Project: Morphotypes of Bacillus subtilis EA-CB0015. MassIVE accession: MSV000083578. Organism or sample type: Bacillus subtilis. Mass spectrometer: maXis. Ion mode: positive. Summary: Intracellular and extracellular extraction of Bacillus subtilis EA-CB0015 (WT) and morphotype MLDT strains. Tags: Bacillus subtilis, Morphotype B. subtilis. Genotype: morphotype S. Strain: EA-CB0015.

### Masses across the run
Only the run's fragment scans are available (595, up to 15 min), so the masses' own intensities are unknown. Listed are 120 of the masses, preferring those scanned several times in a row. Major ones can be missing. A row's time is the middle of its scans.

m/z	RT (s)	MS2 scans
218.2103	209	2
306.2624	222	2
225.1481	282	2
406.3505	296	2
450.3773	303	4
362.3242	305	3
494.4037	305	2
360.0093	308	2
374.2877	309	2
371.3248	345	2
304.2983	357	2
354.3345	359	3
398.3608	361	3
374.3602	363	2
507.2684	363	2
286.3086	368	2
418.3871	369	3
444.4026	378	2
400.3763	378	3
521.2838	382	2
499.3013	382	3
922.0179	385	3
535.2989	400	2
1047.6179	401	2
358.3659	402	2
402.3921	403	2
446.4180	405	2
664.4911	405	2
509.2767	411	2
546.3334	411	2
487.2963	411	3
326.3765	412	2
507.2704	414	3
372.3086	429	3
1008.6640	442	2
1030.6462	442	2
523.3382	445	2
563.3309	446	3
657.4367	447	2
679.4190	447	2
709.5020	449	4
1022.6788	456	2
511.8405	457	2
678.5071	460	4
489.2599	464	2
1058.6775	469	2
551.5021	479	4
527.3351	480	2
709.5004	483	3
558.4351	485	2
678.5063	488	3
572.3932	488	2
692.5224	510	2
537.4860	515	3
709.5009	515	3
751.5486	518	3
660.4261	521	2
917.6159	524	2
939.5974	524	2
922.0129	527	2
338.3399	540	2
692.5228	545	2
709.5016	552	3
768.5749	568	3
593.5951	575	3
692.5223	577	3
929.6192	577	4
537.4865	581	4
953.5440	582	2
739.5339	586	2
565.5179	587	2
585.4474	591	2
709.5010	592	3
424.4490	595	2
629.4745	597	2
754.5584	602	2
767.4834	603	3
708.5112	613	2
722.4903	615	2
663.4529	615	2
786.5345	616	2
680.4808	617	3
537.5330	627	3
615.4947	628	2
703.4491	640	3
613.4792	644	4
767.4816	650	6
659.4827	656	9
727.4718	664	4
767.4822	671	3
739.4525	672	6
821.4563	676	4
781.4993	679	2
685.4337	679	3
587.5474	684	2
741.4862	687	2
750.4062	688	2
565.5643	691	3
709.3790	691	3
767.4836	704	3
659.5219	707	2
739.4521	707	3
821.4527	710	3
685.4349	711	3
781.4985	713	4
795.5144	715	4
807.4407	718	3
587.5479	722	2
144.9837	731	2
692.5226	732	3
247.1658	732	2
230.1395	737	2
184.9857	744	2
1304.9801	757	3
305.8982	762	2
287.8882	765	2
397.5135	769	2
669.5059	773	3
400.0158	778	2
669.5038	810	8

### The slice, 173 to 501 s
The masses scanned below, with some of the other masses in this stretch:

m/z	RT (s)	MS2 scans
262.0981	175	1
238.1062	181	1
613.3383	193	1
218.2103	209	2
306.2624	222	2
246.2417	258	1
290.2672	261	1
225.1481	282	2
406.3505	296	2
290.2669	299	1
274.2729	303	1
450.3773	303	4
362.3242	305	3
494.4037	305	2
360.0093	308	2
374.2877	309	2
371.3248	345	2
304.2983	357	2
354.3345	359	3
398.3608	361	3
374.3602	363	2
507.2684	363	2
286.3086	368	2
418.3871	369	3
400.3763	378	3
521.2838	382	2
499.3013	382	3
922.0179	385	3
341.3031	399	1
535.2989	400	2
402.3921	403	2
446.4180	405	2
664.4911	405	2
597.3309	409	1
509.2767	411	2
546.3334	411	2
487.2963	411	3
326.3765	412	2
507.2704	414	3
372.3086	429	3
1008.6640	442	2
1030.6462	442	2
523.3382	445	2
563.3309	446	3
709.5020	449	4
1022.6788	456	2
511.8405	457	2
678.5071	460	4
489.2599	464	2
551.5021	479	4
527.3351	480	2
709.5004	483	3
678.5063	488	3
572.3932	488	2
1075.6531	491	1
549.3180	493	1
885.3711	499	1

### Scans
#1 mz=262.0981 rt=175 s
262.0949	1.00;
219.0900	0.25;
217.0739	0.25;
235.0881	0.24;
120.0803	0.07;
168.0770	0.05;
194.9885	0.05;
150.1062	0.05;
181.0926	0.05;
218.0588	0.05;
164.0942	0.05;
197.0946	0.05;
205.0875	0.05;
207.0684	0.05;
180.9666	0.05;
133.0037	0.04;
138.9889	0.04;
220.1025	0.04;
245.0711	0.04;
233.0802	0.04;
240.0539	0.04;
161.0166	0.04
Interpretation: Mass differences fit NH3 to 245.0711, HCN to 235.0881. No formula scored well. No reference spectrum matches.

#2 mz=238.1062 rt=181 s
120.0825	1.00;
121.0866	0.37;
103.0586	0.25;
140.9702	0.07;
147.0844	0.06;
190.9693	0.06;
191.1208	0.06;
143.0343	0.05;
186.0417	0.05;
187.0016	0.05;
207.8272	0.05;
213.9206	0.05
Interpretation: C12H16NO4+; most likely C12H15NO4 as [M+H]+. No structure assigned. A better scan would help confirm this. Estimated probability 0.89.
Peak assignments:
143.0343 C6H7O4+ loss of C6H9N
120.0825 C8H10N+

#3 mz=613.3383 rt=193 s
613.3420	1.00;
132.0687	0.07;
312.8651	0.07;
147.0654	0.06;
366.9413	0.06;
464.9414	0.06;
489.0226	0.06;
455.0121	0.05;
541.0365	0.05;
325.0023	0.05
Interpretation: Composition C26H54NaO14+; not identified further. This ion alone may not settle the call.

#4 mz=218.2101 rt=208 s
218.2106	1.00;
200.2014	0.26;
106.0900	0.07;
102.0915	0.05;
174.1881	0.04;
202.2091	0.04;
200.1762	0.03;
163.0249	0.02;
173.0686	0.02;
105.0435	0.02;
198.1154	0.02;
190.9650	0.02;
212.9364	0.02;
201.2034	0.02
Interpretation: C12H28NO2+; most likely C12H27NO2 as [M+H]+. No structure assigned. Estimated probability 0.81. Likely class: Organonitrogen compounds.
Possible structures for C12H27NO2 [M+H]+ (probability):
2-[2-hydroxyethyl(octyl)amino]ethanol, CCCCCCCCN(CCO)CCO: 43%
other: 57%
Peak assignments:
218.2106 precursor
200.2014 C12H26NO+ loss of H2O
102.0915 C5H12NO+

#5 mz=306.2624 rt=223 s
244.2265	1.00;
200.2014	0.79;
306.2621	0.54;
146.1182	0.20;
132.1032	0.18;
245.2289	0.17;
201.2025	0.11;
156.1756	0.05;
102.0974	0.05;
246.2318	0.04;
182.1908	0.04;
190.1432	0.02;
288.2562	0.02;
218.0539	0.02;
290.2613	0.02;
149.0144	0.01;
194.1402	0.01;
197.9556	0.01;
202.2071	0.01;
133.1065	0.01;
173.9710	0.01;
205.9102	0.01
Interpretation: [M+H]+ of C16H35NO4; best candidate, uncertain: 2-[2-[2-(2-hydroxyethoxy)ethyl-octylamino]ethoxy]ethanol, CCCCCCCCN(CCOCCO)CCOCCO. Estimated probability 0.67.
Possible structures for C16H35NO4 [M+H]+ (probability):
2-[2-[2-(2-hydroxyethoxy)ethyl-octylamino]ethoxy]ethanol, CCCCCCCCN(CCOCCO)CCOCCO: 67%
other: 33%
Peak assignments:
306.2621 precursor
244.2265 C14H30NO2+ loss of C2H6O2
200.2014 C12H26NO+
156.1756 C10H22N+
146.1182 C7H16NO2+
132.1032 C6H14NO2+

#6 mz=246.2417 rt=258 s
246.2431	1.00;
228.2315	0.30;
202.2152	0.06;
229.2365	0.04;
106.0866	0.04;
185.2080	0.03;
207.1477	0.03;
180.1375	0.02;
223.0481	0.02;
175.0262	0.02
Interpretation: Composition C14H32NO2+; not identified further. A better scan would help confirm this. Estimated probability 0.93.
Peak assignments:
246.2431 precursor
228.2315 C14H30NO+ loss of H2O
106.0866 C4H12NO2+

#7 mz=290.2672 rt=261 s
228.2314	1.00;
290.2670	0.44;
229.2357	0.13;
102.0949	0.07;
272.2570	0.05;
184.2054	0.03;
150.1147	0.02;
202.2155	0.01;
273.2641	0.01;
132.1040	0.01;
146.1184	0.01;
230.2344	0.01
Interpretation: C16H36NO3+; most likely C16H35NO3 as [M+H]+. No structure assigned. Estimated probability 0.79.
Possible structures for C16H35NO3 [M+H]+ (probability):
N,N-bis(2-hydroxyethyl)dodecan-1-amine oxide, CCCCCCCCCCCC[N+]([O-])(CCO)CCO: 23%
2-[decyl-[2-(2-hydroxyethoxy)ethyl]amino]ethanol, CCCCCCCCCCN(CCO)CCOCCO: 21%
1-[bis(2-hydroxyethyl)amino]dodecan-2-ol, CCCCCCCCCCC(O)CN(CCO)CCO: 5%
other: 51%
Peak assignments:
290.2670 precursor
272.2570 C16H34NO2+ loss of H2O
228.2314 C14H30NO+ loss of C2H6O2

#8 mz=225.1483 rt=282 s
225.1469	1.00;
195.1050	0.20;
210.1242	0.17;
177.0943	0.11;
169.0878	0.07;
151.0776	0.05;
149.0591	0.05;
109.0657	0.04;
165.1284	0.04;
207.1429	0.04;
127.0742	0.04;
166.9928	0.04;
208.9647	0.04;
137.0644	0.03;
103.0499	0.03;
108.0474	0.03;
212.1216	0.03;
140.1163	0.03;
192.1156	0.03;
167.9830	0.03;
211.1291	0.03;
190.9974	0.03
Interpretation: Ion formula probably C13H21O3+.

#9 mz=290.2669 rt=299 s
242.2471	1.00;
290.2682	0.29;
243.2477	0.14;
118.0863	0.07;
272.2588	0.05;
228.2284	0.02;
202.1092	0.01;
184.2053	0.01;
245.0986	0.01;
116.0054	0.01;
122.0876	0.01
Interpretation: C16H36NO3+; most likely C16H35NO3 as [M+H]+. No structure assigned. Estimated probability 0.80. Likely class: Organonitrogen compounds.
Possible structures for C16H35NO3 [M+H]+ (probability):
N,N-bis(2-hydroxyethyl)dodecan-1-amine oxide, CCCCCCCCCCCC[N+]([O-])(CCO)CCO: 46%
other: 54%
Peak assignments:
290.2682 precursor
272.2588 C16H34NO2+ loss of H2O
242.2471 C15H32NO+ loss of CH4O2
118.0863 C5H12NO2+

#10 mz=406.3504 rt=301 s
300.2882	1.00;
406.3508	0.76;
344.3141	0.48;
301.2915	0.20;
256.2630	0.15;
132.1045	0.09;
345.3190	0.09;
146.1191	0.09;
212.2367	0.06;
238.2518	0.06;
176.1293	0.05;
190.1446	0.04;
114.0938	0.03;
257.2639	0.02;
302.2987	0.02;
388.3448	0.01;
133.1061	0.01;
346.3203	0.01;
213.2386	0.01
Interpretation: [M+H]+ of C22H47NO5; a weak lead is CCCCCCCCCCCCN(CCOCCO)CCOCCOCCO or something close to it. Estimated probability 0.67. Likely class: Organonitrogen compounds.
Peak assignments:
406.3508 precursor
344.3141 C20H42NO3+ loss of C2H6O2
300.2882 C18H38NO2+
256.2630 C16H34NO+
212.2367 C14H30N+
176.1293 C8H18NO3+
146.1191 C7H16NO2+

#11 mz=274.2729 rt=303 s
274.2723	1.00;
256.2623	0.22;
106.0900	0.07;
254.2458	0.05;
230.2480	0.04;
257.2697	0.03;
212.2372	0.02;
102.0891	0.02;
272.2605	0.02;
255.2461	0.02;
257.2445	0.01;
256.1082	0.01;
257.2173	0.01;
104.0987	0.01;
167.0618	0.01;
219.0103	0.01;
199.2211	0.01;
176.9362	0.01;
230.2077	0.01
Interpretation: [M+H]+ of C16H35NO2; a weak lead is Lauryldiethanolamine, CCCCCCCCCCCCN(CCO)CCO or something close to it. Estimated probability 0.52.
Possible structures for C16H35NO2 [M+H]+ (probability):
Lauryldiethanolamine, CCCCCCCCCCCCN(CCO)CCO: 45%
other: 55%
Peak assignments:
274.2723 precursor
256.2623 C16H34NO+ loss of H2O
230.2480 C14H32NO+ loss of C2H4O
212.2372 C14H30N+ loss of C2H6O2

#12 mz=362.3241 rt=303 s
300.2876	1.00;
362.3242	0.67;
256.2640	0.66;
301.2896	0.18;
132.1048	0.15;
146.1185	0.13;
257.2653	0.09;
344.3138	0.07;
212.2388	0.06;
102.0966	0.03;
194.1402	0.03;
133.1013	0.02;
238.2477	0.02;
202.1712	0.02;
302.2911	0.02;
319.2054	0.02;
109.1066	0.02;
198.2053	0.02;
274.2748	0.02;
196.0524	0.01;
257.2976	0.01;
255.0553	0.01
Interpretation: Ion formula probably C20H44NO4+. A better scan would help confirm this.

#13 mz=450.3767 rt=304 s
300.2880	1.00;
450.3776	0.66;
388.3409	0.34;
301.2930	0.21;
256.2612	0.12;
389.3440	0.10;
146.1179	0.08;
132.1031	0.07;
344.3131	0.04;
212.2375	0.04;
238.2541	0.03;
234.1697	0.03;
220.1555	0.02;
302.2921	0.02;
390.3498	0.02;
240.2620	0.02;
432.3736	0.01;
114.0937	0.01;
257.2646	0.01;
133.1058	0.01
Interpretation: C24H52NO6+; most likely C24H51NO6 as [M+H]+. No structure assigned. Estimated probability 0.86.
Possible structures for C24H51NO6 [M+H]+ (probability):
CCCCCCCCCCCCN(CCOCCO)CCOCCOCCOCCO (in silico): 16%
CCCCCCCCCCCCN(CCOCCOCCO)CCOCCOCCO: 8%
other: 76%
Peak assignments:
450.3776 precursor
388.3409 C22H46NO4+ loss of C2H6O2
300.2880 C18H38NO2+
212.2375 C14H30N+
146.1179 C7H16NO2+
132.1031 C6H14NO2+

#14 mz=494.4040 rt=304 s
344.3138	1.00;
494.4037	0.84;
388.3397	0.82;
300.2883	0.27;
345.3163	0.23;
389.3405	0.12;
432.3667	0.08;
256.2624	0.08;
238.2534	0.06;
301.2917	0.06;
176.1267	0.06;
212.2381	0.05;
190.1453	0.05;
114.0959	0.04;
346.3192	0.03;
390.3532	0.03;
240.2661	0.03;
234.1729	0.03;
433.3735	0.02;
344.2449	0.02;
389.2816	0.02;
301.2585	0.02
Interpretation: C26H56NO7+; most likely C26H55NO7 as [M+H]+. No structure assigned. Estimated probability 0.88.
Possible structures for C26H55NO7 [M+H]+ (probability):
CCCCCCCCCCCCN(CCOCCOCCO)CCOCCOCCOCCO (in silico): 16%
CCCCCCCCCCCCN(CCOCCO)CCOCCOCCOCCOCCO (in silico): 3%
other: 81%
Peak assignments:
494.4037 precursor
432.3667 C24H50NO5+ loss of C2H6O2
388.3397 C22H46NO4+
344.3138 C20H42NO3+
300.2883 C18H38NO2+
256.2624 C16H34NO+
238.2534 C16H32N+
212.2381 C14H30N+
190.1453 C9H20NO3+

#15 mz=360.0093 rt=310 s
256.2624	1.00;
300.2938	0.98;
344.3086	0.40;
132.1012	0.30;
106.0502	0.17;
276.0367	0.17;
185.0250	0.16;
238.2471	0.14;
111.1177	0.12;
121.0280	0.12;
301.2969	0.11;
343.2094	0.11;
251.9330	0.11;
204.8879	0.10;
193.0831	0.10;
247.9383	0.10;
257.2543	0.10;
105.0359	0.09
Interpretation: By mass alone: 111.1177 C8H15+, 106.0502 C3H8NO3+. No formula scored well. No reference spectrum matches.

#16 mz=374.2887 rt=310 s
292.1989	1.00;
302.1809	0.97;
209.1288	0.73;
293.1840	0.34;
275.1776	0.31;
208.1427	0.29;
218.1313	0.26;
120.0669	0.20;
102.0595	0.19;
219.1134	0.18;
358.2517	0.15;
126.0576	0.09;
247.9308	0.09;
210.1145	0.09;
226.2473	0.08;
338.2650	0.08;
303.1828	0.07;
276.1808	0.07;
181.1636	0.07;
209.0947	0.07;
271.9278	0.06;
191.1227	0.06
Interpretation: Composition C20H40NO5+; not identified further. A better scan would help confirm this. Some main peaks are unassigned, so the spectrum may be mixed.

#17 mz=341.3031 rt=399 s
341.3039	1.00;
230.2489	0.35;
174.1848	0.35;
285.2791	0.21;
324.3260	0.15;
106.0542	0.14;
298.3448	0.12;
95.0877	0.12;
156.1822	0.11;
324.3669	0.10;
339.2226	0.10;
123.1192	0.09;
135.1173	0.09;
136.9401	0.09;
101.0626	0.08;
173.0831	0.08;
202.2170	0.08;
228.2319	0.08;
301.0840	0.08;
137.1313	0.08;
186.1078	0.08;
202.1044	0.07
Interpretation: By mass alone: 135.1173 C10H15+. No formula scored well. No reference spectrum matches.

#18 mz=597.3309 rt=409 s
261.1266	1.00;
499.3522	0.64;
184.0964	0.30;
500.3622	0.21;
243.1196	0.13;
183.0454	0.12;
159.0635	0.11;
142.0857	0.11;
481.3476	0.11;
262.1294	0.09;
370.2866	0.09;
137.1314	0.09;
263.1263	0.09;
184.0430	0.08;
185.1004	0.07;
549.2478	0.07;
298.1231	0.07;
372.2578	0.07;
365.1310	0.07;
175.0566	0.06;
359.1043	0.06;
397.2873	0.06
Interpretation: [M+H]+ of C27H53N2O8PS; a weak lead is hexadecanoyl-4'-phosphopantetheine, CCCCCCCCCCCCCCCC(=O)SCCNC(=O)CCNC(=O)C(O)C(C)(C)COP(=O)(O)O or something close to it. Estimated probability 0.60.
Peak assignments:
499.3522 C23H52N2O7P+ loss of C4H2OS
372.2578 C20H38NO3S+
365.1310 C14H26N2O5PS+
359.1043 C11H24N2O7PS+
184.0964 C9H14NO3+
184.0430 C8H10NO2S+
175.0566 C11H11S+
142.0857 C7H12NO2+
137.1314 C10H17+

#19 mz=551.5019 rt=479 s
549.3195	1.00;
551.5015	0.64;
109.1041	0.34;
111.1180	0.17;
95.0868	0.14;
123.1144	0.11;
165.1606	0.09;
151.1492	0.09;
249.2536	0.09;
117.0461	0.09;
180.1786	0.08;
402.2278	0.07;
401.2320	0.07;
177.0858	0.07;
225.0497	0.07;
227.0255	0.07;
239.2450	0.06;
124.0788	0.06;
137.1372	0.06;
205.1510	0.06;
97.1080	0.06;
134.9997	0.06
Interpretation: Ion formula probably C35H67O4+.

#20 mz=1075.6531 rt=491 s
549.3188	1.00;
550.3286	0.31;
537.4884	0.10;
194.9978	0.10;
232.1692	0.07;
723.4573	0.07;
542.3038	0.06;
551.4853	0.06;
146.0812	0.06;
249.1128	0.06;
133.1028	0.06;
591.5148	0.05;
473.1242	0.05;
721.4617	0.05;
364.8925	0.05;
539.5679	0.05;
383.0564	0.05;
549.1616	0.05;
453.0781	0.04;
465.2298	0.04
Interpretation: Ion formula probably C64H92NaO12+. This ion alone may not settle the call. Some main peaks are unassigned, so the spectrum may be mixed.

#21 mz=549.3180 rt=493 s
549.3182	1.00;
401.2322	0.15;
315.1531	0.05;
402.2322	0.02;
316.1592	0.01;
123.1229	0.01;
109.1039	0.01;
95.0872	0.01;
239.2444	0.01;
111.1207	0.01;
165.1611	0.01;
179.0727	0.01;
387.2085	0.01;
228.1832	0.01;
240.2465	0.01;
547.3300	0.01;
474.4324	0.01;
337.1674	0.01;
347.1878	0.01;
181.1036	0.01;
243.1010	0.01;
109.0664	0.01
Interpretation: Ion formula probably C32H46NaO6+. This ion alone may not settle the call. Estimated probability 0.69.
Peak assignments:
549.3182 precursor
347.1878 C20H27O5+
337.1674 C18H25O6+
109.0664 C7H9O+
95.0872 C7H11+

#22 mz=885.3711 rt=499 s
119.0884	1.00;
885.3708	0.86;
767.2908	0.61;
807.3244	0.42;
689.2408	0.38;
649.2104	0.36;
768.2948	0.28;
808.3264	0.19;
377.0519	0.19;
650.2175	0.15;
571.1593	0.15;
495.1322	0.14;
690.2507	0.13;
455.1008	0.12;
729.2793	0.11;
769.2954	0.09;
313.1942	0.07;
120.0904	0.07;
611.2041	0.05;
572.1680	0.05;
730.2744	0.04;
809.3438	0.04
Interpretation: Ion formula probably C53H59O8P2+. Estimated probability 0.68.
Peak assignments:
885.3708 precursor
809.3438 C47H55O8P2+ loss of C6H4
807.3244 C47H53O8P2+ loss of C6H6
729.2793 C41H47O8P2+

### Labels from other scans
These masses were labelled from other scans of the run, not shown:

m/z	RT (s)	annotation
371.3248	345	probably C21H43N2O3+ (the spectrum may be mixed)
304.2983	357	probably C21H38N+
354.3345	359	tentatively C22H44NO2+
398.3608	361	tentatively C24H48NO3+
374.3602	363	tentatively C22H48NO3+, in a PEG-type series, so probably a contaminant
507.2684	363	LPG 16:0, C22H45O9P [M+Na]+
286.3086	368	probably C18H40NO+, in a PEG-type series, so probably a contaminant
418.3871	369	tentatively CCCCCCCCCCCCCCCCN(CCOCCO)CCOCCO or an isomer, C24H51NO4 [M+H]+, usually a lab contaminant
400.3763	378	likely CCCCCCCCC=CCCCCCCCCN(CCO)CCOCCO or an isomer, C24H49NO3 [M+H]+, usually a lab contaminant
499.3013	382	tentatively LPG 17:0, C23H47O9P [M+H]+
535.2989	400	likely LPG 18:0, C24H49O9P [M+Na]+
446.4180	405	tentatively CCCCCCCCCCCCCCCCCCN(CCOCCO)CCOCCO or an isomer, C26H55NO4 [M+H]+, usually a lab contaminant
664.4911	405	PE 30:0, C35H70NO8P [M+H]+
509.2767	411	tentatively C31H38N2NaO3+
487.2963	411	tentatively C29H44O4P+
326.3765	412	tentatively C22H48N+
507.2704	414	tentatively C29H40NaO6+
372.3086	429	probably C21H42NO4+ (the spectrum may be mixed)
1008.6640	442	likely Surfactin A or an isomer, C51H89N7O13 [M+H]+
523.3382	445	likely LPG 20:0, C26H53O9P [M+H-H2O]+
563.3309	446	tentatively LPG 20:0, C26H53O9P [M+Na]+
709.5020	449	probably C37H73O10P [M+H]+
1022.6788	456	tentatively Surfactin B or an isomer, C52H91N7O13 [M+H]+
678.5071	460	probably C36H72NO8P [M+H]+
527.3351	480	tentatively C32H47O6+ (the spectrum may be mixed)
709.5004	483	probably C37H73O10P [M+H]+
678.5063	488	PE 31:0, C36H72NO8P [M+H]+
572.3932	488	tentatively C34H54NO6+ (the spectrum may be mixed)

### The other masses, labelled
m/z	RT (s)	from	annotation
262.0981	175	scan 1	unknown
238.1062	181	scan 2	probably C12H15NO4 [M+H]+
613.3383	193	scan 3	probably C26H54NaO14+
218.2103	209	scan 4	probably C12H27NO2 [M+H]+
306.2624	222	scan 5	tentatively 2-[2-[2-(2-hydroxyethoxy)ethyl-octylamino]ethoxy]ethanol, C16H35NO4 [M+H]+, usually a lab contaminant
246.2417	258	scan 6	probably C14H32NO2+
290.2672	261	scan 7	probably C16H35NO3 [M+H]+
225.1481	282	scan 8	tentatively C13H21O3+
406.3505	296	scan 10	tentatively CCCCCCCCCCCCN(CCOCCO)CCOCCOCCO or an isomer, C22H47NO5 [M+H]+, usually a lab contaminant
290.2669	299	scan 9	probably C16H35NO3 [M+H]+
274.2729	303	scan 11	tentatively Lauryldiethanolamine or an isomer, C16H35NO2 [M+H]+, usually a lab contaminant
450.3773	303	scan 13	probably C24H51NO6 [M+H]+, in a PEG-type series, so probably a contaminant
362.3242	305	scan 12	tentatively C20H44NO4+, in a PEG-type series, so probably a contaminant
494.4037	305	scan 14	probably C26H55NO7 [M+H]+, in a PEG-type series, so probably a contaminant
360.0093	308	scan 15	unknown
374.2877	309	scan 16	probably C20H40NO5+ (the spectrum may be mixed)
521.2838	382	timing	probably [M+Na]+ of the molecule that gives 499.3013 (tentatively LPG 17:0)
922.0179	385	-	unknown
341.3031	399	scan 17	unknown
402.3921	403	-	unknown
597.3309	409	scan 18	tentatively hexadecanoyl-4'-phosphopantetheine or an isomer, C27H53N2O8PS [M+H]+
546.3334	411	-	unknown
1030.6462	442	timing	probably [M+Na]+ of the molecule that gives 1008.6640 (likely Surfactin A or an isomer)
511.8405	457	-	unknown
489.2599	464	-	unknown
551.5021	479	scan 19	tentatively C35H67O4+
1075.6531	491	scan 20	tentatively C64H92NaO12+ (the spectrum may be mixed)
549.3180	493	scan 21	tentatively C32H46NaO6+
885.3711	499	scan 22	tentatively C53H59O8P2+

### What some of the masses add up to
- At 382 s, 2 masses probably come from one molecule, tentatively LPG 17:0 (C23H47O9P): 499.3013 [M+H]+ and 521.2838 [M+Na]+.
- At 442 s, 2 masses probably come from one molecule, likely Surfactin A or an isomer (C51H89N7O13): 1008.6640 [M+H]+ and 1030.6462 [M+Na]+.